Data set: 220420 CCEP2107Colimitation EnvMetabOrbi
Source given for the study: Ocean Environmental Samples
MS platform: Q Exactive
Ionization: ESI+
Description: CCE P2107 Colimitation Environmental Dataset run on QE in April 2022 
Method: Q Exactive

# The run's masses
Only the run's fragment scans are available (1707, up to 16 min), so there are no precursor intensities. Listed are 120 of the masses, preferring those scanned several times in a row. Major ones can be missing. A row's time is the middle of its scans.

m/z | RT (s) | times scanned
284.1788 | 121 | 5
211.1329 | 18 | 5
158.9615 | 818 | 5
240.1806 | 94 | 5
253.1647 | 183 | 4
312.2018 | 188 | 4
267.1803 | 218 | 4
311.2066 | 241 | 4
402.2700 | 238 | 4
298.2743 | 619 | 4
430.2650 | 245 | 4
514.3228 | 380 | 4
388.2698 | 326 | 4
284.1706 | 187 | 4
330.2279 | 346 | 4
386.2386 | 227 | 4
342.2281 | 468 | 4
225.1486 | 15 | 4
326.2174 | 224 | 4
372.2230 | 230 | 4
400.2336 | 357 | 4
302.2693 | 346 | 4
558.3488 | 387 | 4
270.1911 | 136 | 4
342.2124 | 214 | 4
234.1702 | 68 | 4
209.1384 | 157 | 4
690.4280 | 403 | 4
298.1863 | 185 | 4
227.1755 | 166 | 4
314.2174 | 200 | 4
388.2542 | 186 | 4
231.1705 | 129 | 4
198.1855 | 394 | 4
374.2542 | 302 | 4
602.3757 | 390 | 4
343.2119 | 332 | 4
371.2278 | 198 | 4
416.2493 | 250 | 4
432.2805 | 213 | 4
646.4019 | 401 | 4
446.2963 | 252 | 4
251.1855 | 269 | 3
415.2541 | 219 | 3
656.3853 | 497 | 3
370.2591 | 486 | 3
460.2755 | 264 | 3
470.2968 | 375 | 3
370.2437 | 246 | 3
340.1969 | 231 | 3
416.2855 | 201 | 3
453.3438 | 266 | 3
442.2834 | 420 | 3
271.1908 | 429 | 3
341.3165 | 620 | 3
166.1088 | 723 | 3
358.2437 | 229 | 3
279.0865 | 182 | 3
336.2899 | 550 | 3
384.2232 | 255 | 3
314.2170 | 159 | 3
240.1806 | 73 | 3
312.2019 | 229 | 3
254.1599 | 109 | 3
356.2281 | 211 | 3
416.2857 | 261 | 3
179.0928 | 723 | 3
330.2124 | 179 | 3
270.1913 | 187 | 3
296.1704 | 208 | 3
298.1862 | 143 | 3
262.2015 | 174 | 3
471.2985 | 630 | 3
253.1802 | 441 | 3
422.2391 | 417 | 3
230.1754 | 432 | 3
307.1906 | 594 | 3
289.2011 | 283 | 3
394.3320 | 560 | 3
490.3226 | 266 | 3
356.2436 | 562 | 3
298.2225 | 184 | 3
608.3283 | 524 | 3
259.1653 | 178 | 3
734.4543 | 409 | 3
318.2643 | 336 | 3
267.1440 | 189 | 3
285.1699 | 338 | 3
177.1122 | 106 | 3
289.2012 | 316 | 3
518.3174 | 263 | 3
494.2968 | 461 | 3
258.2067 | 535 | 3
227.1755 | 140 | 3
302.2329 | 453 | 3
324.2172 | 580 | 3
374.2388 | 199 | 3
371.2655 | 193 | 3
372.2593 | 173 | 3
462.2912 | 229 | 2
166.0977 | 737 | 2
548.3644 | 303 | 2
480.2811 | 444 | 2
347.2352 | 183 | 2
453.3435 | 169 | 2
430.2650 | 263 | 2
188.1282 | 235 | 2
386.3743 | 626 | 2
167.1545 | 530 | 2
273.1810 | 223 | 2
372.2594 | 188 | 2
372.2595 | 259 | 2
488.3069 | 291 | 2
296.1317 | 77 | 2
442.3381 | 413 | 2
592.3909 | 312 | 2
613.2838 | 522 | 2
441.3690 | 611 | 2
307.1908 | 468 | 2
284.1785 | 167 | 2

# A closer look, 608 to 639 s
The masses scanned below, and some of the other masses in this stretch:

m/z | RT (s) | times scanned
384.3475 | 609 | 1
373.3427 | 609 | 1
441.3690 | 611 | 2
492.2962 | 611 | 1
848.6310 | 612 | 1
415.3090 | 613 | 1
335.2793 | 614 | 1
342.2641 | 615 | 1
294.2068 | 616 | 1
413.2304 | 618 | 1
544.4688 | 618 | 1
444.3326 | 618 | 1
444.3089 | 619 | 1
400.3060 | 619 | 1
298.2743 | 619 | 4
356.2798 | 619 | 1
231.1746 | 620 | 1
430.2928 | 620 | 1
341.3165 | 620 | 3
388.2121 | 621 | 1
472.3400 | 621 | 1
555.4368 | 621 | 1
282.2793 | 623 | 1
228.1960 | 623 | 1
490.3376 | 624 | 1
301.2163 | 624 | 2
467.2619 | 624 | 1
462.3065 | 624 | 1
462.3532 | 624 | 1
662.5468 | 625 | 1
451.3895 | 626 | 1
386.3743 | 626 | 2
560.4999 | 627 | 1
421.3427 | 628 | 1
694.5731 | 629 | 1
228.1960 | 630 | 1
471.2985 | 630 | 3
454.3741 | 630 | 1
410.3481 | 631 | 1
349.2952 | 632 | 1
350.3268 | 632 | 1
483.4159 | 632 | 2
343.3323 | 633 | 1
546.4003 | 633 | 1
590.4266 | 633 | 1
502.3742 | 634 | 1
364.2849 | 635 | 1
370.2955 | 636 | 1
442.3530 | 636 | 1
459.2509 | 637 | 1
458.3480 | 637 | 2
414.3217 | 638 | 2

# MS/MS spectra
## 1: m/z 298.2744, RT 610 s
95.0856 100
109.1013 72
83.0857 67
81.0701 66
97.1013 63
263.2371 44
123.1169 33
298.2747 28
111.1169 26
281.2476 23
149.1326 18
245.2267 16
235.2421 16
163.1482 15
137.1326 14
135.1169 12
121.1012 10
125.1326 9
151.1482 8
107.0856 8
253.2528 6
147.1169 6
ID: Composition C18H36NO2+; not identified further. Estimated probability 1.00.
Peak assignments:
  m/z 81.0701 C6H9+
  m/z 83.0857 C6H11+
  m/z 95.0856 C7H11+
  m/z 97.1013 C7H13+
  m/z 107.0856 C8H11+
  m/z 109.1013 C8H13+
  m/z 111.1169 C8H15+
  m/z 121.1012 C9H13+
  m/z 123.1169 C9H15+
  m/z 125.1326 C9H17+
  m/z 135.1169 C10H15+
  m/z 137.1326 C10H17+
  m/z 147.1169 C11H15+
  m/z 149.1326 C11H17+
  m/z 151.1482 C11H19+
  m/z 163.1482 C12H19+
  m/z 235.2421 C17H31+ (loss of CH5NO2)
  m/z 245.2267 C18H29+ (loss of 2 H2O + NH3)
  m/z 253.2528 C17H33O+ (loss of CH3NO)
  m/z 263.2371 C18H31O+ (loss of H2O + NH3)
  m/z 281.2476 C18H33O2+ (loss of NH3)
  m/z 298.2747 precursor

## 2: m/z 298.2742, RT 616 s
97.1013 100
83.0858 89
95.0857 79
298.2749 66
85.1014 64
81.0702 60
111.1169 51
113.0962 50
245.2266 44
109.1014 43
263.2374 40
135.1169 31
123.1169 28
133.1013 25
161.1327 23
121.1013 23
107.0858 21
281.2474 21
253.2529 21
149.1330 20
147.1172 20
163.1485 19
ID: Composition C18H36NO2+; not identified further. Estimated probability 1.00.
Peak assignments:
  m/z 81.0702 C6H9+
  m/z 83.0858 C6H11+
  m/z 85.1014 C6H13+
  m/z 95.0857 C7H11+
  m/z 97.1013 C7H13+
  m/z 107.0858 C8H11+
  m/z 109.1014 C8H13+
  m/z 111.1169 C8H15+
  m/z 113.0962 C7H13O+
  m/z 121.1013 C9H13+
  m/z 123.1169 C9H15+
  m/z 135.1169 C10H15+
  m/z 147.1172 C11H15+
  m/z 149.1330 C11H17+
  m/z 161.1327 C12H17+
  m/z 163.1485 C12H19+
  m/z 245.2266 C18H29+ (loss of 2 H2O + NH3)
  m/z 253.2529 C17H33O+ (loss of CH3NO)
  m/z 263.2374 C18H31O+ (loss of H2O + NH3)
  m/z 281.2474 C18H33O2+ (loss of NH3)
  m/z 298.2749 precursor

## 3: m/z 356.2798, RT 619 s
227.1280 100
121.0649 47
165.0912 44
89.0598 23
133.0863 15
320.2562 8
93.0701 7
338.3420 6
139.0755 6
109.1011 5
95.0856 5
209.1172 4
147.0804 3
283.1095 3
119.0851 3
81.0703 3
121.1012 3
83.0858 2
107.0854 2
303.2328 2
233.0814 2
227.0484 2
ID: Composition C20H38NO4+; not identified further. Estimated probability 1.00.
Peak assignments:
  m/z 93.0701 C7H9+
  m/z 95.0856 C7H11+
  m/z 109.1011 C8H13+
  m/z 121.0649 C8H9O+
  m/z 139.0755 C8H11O2+
  m/z 165.0912 C10H13O2+
  m/z 227.1280 C12H19O4+

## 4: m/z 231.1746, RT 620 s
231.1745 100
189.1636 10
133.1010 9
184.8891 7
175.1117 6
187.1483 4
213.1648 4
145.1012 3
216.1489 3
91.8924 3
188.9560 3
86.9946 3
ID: Composition C16H23O+; not identified further. Estimated probability 0.96.
Peak assignments:
  m/z 145.1012 C11H13+ (loss of C5H10O)
  m/z 175.1117 C12H15O+ (loss of C4H8)
  m/z 187.1483 C14H19+ (loss of C2H4O)
  m/z 189.1636 C14H21+ (loss of C2H2O)
  m/z 213.1648 C16H21+ (loss of H2O)
  m/z 231.1745 precursor
Structure candidates for C16H22O [M+H]+, most likely first:
  1-(1,1,4,6,7-pentamethyl-2,3-dihydroinden-5-yl)ethanone, CC(=O)c1c(C)c(C)c2c(c1C)CCC2(C)C, p=8%
  1-(1,1,3,3,6-pentamethyl-2H-inden-5-yl)ethanone, CC(=O)c1cc2c(cc1C)C(C)(C)CC2(C)C, p=6%
  not listed, p=86%

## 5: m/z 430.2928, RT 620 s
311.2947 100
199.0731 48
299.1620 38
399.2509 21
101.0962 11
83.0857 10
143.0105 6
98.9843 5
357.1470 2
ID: Best ion formula, uncertain: C24H41NNaO4+. This ion alone may not settle the call. Estimated probability 0.81.
Peak assignments:
  m/z 83.0857 C6H11+
  m/z 101.0962 C6H13O+
  m/z 143.0105 C7H4NaO2+
  m/z 199.0731 C11H12NaO2+
  m/z 299.1620 C17H24NaO3+
  m/z 311.2947 C20H39O2+
  m/z 399.2509 C23H36NaO4+ (loss of CH5N)

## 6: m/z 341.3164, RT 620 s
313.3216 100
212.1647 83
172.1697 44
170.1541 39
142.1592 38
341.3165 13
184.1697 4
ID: Composition C20H41N2O2+; not identified further. Estimated probability 1.00.
Peak assignments:
  m/z 142.1592 C9H20N+
  m/z 170.1541 C10H20NO+
  m/z 172.1697 C10H22NO+
  m/z 184.1697 C11H22NO+
  m/z 212.1647 C12H22NO2+
  m/z 313.3216 C19H41N2O+ (loss of CO)
  m/z 341.3165 precursor

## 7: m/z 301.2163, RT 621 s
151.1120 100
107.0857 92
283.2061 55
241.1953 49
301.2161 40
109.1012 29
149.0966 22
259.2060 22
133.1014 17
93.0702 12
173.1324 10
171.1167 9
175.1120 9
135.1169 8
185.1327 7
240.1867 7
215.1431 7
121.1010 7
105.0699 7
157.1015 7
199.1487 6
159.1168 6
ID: Composition C20H29O2+; not identified further. Estimated probability 1.00.
Peak assignments:
  m/z 93.0702 C7H9+
  m/z 105.0699 C8H9+
  m/z 107.0857 C8H11+
  m/z 109.1012 C8H13+
  m/z 121.1010 C9H13+
  m/z 135.1169 C10H15+
  m/z 149.0966 C10H13O+
  m/z 151.1120 C10H15O+
  m/z 157.1015 C12H13+
  m/z 159.1168 C12H15+
  m/z 171.1167 C13H15+
  m/z 173.1324 C13H17+
  m/z 175.1120 C12H15O+
  m/z 185.1327 C14H17+
  m/z 199.1487 C15H19+
  m/z 215.1431 C15H19O+ (loss of C5H10O)
  m/z 241.1953 C18H25+ (loss of C2H4O2)
  m/z 259.2060 C18H27O+ (loss of C2H2O)
  m/z 283.2061 C20H27O+ (loss of H2O)
  m/z 301.2161 precursor

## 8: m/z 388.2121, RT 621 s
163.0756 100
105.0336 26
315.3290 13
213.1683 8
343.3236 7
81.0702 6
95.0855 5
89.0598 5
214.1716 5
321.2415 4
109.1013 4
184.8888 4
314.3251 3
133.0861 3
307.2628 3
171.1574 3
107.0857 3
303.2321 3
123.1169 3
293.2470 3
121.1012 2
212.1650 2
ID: Composition C22H30NO5+; not identified further. Estimated probability 0.98.
Peak assignments:
  m/z 81.0702 C6H9+
  m/z 95.0855 C7H11+
  m/z 105.0336 C7H5O+
  m/z 163.0756 C10H11O2+

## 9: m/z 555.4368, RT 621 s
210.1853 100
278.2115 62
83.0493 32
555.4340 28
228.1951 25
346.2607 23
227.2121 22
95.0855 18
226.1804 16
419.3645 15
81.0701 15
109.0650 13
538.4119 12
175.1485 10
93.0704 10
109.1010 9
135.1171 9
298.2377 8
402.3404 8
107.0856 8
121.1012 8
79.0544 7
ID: Best ion formula, uncertain: C31H59N2O6+. Estimated probability 0.86.
Peak assignments:
  m/z 79.0544 C6H7+
  m/z 81.0701 C6H9+
  m/z 83.0493 C5H7O+
  m/z 93.0704 C7H9+
  m/z 95.0855 C7H11+
  m/z 107.0856 C8H11+
  m/z 109.0650 C7H9O+
  m/z 109.1010 C8H13+
  m/z 121.1012 C9H13+
  m/z 135.1171 C10H15+
  m/z 175.1485 C13H19+
  m/z 210.1853 C13H24NO+
  m/z 226.1804 C13H24NO2+
  m/z 227.2121 C13H27N2O+
  m/z 278.2115 C17H28NO2+
  m/z 298.2377 C17H32NO3+
  m/z 419.3645 C26H47N2O2+
  m/z 538.4119 C31H56NO6+ (loss of NH3)
  m/z 555.4340 precursor

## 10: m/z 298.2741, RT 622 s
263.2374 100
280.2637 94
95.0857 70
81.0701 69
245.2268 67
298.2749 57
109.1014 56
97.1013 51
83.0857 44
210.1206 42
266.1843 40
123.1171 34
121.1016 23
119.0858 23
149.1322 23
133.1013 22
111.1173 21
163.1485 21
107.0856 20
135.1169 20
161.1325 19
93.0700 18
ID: Composition C18H36NO2+; not identified further. Estimated probability 1.00.
Peak assignments:
  m/z 81.0701 C6H9+
  m/z 83.0857 C6H11+
  m/z 93.0700 C7H9+
  m/z 95.0857 C7H11+
  m/z 97.1013 C7H13+
  m/z 107.0856 C8H11+
  m/z 109.1014 C8H13+
  m/z 111.1173 C8H15+
  m/z 119.0858 C9H11+
  m/z 121.1016 C9H13+
  m/z 123.1171 C9H15+
  m/z 135.1169 C10H15+
  m/z 149.1322 C11H17+
  m/z 161.1325 C12H17+
  m/z 163.1485 C12H19+
  m/z 245.2268 C18H29+ (loss of 2 H2O + NH3)
  m/z 263.2374 C18H31O+ (loss of H2O + NH3)
  m/z 280.2637 C18H34NO+ (loss of H2O)
  m/z 298.2749 precursor

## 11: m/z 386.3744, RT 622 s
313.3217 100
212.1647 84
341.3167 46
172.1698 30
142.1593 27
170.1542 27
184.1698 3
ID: Best ion formula, uncertain: C22H48N3O2+. Estimated probability 0.85.
Peak assignments:
  m/z 142.1593 C9H20N+
  m/z 170.1542 C10H20NO+
  m/z 172.1698 C10H22NO+
  m/z 212.1647 C12H22NO2+
  m/z 313.3217 C19H41N2O+ (loss of C3H7NO)
  m/z 341.3167 C20H41N2O2+ (loss of C2H7N)

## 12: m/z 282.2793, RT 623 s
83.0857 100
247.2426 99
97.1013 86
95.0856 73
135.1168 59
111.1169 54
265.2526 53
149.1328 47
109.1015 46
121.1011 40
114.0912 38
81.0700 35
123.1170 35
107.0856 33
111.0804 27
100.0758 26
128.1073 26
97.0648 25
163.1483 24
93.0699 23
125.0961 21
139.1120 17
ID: Lipid FA 18:1 amide (C18H35NO, [M+H]+), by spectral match.
Peak assignments:
  m/z 81.0700 C6H9+
  m/z 83.0857 C6H11+
  m/z 93.0699 C7H9+
  m/z 95.0856 C7H11+
  m/z 97.1013 C7H13+
  m/z 100.0758 C5H10NO+
  m/z 107.0856 C8H11+
  m/z 109.1015 C8H13+
  m/z 111.1169 C8H15+
  m/z 114.0912 C6H12NO+
  m/z 121.1011 C9H13+
  m/z 123.1170 C9H15+
  m/z 125.0961 C8H13O+
  m/z 128.1073 C7H14NO+
  m/z 135.1168 C10H15+
  m/z 139.1120 C9H15O+
  m/z 149.1328 C11H17+
  m/z 247.2426 C18H31+ (loss of H2O + NH3)
  m/z 265.2526 C18H33O+ (loss of NH3)

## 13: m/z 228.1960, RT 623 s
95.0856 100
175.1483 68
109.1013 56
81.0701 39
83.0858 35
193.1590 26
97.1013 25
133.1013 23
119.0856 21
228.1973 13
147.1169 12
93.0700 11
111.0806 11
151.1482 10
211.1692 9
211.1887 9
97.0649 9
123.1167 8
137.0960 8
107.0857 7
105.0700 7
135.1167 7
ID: Composition C13H26NO2+; not identified further. Estimated probability 1.00. Likely class: Fatty Acyls.
Peak assignments:
  m/z 81.0701 C6H9+
  m/z 83.0858 C6H11+
  m/z 93.0700 C7H9+
  m/z 95.0856 C7H11+
  m/z 97.0649 C6H9O+
  m/z 97.1013 C7H13+
  m/z 105.0700 C8H9+
  m/z 107.0857 C8H11+
  m/z 109.1013 C8H13+
  m/z 111.0806 C7H11O+
  m/z 119.0856 C9H11+
  m/z 123.1167 C9H15+
  m/z 135.1167 C10H15+
  m/z 147.1169 C11H15+
  m/z 151.1482 C11H19+ (loss of C2H7NO2)
  m/z 175.1483 C13H19+ (loss of 2 H2O + NH3)
  m/z 193.1590 C13H21O+ (loss of H2O + NH3)
  m/z 211.1692 C13H23O2+ (loss of NH3)
  m/z 228.1973 precursor

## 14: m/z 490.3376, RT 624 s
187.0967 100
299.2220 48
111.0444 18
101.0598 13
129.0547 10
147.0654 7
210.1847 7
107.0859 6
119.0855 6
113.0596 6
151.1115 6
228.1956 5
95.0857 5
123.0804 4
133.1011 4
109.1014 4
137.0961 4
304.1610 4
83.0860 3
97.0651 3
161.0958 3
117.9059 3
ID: Likely formula C25H44O8 ([M+NH4]+, ion C25H48NO8+). Estimated probability 0.94.
Peak assignments:
  m/z 95.0857 C7H11+
  m/z 101.0598 C5H9O2+
  m/z 107.0859 C8H11+
  m/z 111.0444 C6H7O2+
  m/z 113.0596 C6H9O2+
  m/z 119.0855 C9H11+
  m/z 129.0547 C6H9O3+
  m/z 147.0654 C6H11O4+
  m/z 151.1115 C10H15O+
  m/z 187.0967 C9H15O4+
  m/z 210.1847 C13H24NO+
  m/z 228.1956 C13H26NO2+
  m/z 299.2220 C17H31O4+

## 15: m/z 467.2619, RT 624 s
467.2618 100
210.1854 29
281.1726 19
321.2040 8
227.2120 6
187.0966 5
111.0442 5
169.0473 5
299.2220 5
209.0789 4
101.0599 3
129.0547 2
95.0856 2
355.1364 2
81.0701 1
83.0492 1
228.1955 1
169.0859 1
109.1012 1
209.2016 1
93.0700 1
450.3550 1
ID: Best ion formula, uncertain: C23H40NaO8+. This ion alone may not settle the call. Estimated probability 0.69.
Peak assignments:
  m/z 81.0701 C6H9+
  m/z 83.0492 C5H7O+
  m/z 95.0856 C7H11+
  m/z 101.0599 C5H9O2+
  m/z 111.0442 C6H7O2+
  m/z 129.0547 C6H9O3+
  m/z 169.0473 C6H10NaO4+
  m/z 187.0966 C9H15O4+
  m/z 209.0789 C9H14NaO4+
  m/z 281.1726 C14H26NaO4+
  m/z 299.2220 C17H31O4+
  m/z 321.2040 C17H30NaO4+
  m/z 355.1364 C15H24NaO8+
  m/z 467.2618 precursor

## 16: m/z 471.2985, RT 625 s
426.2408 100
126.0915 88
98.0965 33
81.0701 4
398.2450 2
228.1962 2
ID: Candidate ion formulas, none certain: C24H44N2O5P+ 0.15. Mass differences fit C2H7N to 426.2408. Small ions: 126.0915 C7H12NO+, 98.0965 C6H12N+.

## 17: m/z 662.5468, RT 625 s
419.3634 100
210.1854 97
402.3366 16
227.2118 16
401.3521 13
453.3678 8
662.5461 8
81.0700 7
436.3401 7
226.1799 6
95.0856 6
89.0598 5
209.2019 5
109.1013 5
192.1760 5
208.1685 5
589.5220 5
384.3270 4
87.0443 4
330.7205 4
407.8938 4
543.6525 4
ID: Candidate ion formulas, none certain: C39H72N3O5+ 0.21. Small ions: 109.1013 C8H13+, 95.0856 C7H11+, 89.0598 C4H9O2+, 81.0700 C6H9+.

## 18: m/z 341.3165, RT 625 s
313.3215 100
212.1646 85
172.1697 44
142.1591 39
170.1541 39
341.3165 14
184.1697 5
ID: Composition C20H41N2O2+; not identified further. Estimated probability 1.00.
Peak assignments:
  m/z 142.1591 C9H20N+
  m/z 170.1541 C10H20NO+
  m/z 172.1697 C10H22NO+
  m/z 184.1697 C11H22NO+
  m/z 212.1646 C12H22NO2+
  m/z 313.3215 C19H41N2O+ (loss of CO)
  m/z 341.3165 precursor

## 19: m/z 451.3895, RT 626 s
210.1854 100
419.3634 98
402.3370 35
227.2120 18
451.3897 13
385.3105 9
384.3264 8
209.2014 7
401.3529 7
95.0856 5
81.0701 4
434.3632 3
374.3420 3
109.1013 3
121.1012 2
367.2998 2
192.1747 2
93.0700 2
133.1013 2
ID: Composition C27H51N2O3+; not identified further. Estimated probability 0.97.
Peak assignments:
  m/z 81.0701 C6H9+
  m/z 95.0856 C7H11+
  m/z 209.2014 C13H25N2+
  m/z 210.1854 C13H24NO+
  m/z 227.2120 C13H27N2O+
  m/z 384.3264 C26H42NO+
  m/z 401.3529 C26H45N2O+
  m/z 402.3370 C26H44NO2+
  m/z 419.3634 C26H47N2O2+ (loss of CH4O)
  m/z 451.3897 precursor

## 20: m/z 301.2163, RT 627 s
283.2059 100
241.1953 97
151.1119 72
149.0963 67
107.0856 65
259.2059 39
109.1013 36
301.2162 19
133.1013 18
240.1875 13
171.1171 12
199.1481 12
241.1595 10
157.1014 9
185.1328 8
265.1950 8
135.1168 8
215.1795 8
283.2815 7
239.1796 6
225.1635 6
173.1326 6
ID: Composition C20H29O2+; not identified further. Estimated probability 1.00.
Peak assignments:
  m/z 107.0856 C8H11+
  m/z 109.1013 C8H13+
  m/z 135.1168 C10H15+
  m/z 149.0963 C10H13O+
  m/z 151.1119 C10H15O+
  m/z 157.1014 C12H13+
  m/z 171.1171 C13H15+
  m/z 173.1326 C13H17+
  m/z 185.1328 C14H17+
  m/z 199.1481 C15H19+
  m/z 215.1795 C16H23+ (loss of C4H6O2)
  m/z 225.1635 C17H21+ (loss of C3H8O2)
  m/z 239.1796 C18H23+ (loss of C2H6O2)
  m/z 240.1875 C18H24+•
  m/z 241.1595 C17H21O+ (loss of C3H8O)
  m/z 241.1953 C18H25+ (loss of C2H4O2)
  m/z 259.2059 C18H27O+ (loss of C2H2O)
  m/z 265.1950 C20H25+ (loss of 2 H2O)
  m/z 283.2059 C20H27O+ (loss of H2O)
  m/z 301.2162 precursor

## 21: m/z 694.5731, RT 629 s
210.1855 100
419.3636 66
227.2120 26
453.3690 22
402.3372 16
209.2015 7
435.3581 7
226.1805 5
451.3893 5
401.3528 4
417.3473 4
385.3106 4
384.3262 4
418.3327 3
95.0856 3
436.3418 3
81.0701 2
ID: Candidate ion formulas, none certain: C40H76N3O6+ 0.31.

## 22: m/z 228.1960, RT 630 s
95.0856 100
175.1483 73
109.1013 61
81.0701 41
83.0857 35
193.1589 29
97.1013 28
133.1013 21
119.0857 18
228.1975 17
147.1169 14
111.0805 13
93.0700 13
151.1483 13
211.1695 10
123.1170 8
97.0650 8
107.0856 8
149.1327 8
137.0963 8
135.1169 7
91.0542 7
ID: Composition C13H26NO2+; not identified further. Estimated probability 1.00. Likely class: Fatty Acyls.
Peak assignments:
  m/z 81.0701 C6H9+
  m/z 83.0857 C6H11+
  m/z 91.0542 C7H7+
  m/z 93.0700 C7H9+
  m/z 95.0856 C7H11+
  m/z 97.0650 C6H9O+
  m/z 97.1013 C7H13+
  m/z 107.0856 C8H11+
  m/z 109.1013 C8H13+
  m/z 111.0805 C7H11O+
  m/z 119.0857 C9H11+
  m/z 123.1170 C9H15+
  m/z 135.1169 C10H15+
  m/z 147.1169 C11H15+
  m/z 149.1327 C11H17+
  m/z 151.1483 C11H19+ (loss of C2H7NO2)
  m/z 175.1483 C13H19+ (loss of 2 H2O + NH3)
  m/z 193.1589 C13H21O+ (loss of H2O + NH3)
  m/z 211.1695 C13H23O2+ (loss of NH3)
  m/z 228.1975 precursor

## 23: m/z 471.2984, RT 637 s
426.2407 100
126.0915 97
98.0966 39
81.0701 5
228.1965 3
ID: Candidate ion formulas, none certain: C24H44N2O5P+ 0.15. Mass differences fit C2H7N to 426.2407. Small ions: 126.0915 C7H12NO+, 98.0966 C6H12N+.

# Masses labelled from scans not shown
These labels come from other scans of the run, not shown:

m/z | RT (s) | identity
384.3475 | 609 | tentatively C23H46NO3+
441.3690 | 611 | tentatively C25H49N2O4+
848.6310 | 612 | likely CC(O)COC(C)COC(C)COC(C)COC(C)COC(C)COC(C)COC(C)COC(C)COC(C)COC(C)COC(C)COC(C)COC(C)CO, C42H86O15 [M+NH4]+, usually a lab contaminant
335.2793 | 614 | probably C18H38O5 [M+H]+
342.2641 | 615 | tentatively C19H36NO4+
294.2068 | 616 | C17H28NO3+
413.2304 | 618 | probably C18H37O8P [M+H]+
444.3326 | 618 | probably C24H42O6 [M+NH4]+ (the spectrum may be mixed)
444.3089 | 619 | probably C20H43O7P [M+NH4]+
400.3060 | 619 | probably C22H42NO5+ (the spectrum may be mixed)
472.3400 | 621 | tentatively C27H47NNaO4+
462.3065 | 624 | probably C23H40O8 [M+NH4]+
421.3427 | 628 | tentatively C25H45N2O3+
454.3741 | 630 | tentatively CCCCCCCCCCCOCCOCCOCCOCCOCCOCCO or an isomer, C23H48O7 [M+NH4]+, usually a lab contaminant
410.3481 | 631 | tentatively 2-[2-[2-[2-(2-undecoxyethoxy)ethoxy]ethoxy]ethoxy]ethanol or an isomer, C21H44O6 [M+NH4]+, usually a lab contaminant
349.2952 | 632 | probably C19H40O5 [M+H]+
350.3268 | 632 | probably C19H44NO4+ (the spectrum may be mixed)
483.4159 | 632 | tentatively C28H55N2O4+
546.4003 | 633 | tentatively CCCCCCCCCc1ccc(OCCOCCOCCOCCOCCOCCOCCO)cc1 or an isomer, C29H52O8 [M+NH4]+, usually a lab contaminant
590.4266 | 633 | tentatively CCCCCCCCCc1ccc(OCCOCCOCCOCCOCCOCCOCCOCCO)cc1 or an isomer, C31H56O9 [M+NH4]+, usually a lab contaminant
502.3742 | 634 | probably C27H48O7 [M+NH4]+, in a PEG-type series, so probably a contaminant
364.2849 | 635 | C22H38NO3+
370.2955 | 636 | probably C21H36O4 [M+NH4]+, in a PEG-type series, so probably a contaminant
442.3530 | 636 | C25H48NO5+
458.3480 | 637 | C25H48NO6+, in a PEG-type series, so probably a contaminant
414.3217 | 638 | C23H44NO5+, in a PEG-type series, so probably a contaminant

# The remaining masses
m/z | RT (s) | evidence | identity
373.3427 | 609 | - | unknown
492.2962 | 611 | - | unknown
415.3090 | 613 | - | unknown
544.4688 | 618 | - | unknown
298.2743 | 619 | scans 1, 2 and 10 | C18H36NO2+
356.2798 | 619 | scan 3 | C20H38NO4+
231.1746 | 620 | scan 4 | C16H23O+
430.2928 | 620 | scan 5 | tentatively C24H41NNaO4+
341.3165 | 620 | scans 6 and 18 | C20H41N2O2+
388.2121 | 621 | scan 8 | C22H30NO5+
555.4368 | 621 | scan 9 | tentatively C31H59N2O6+
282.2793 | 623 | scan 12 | putatively FA 18:1 amide, C18H35NO [M+H]+, usually a lab contaminant
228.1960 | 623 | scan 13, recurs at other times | C13H26NO2+ (perhaps background, or a peak's tail)
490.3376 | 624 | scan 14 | probably C25H44O8 [M+NH4]+
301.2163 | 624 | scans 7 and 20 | C20H29O2+
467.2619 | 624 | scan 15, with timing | probably [M+Na]+ of the molecule that gives 462.3065 (C23H40O8)
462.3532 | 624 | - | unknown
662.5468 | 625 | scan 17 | unknown
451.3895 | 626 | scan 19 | C27H51N2O3+
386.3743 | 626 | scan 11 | tentatively C22H48N3O2+
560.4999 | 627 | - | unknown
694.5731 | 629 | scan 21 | unknown
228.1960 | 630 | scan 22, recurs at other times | C13H26NO2+ (perhaps background, or a peak's tail)
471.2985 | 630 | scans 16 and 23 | unknown
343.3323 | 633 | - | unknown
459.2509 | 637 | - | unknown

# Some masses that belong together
- At 624 s, 2 masses probably come from one molecule, C23H40O8: 462.3065 [M+NH4]+ and 467.2619 [M+Na]+.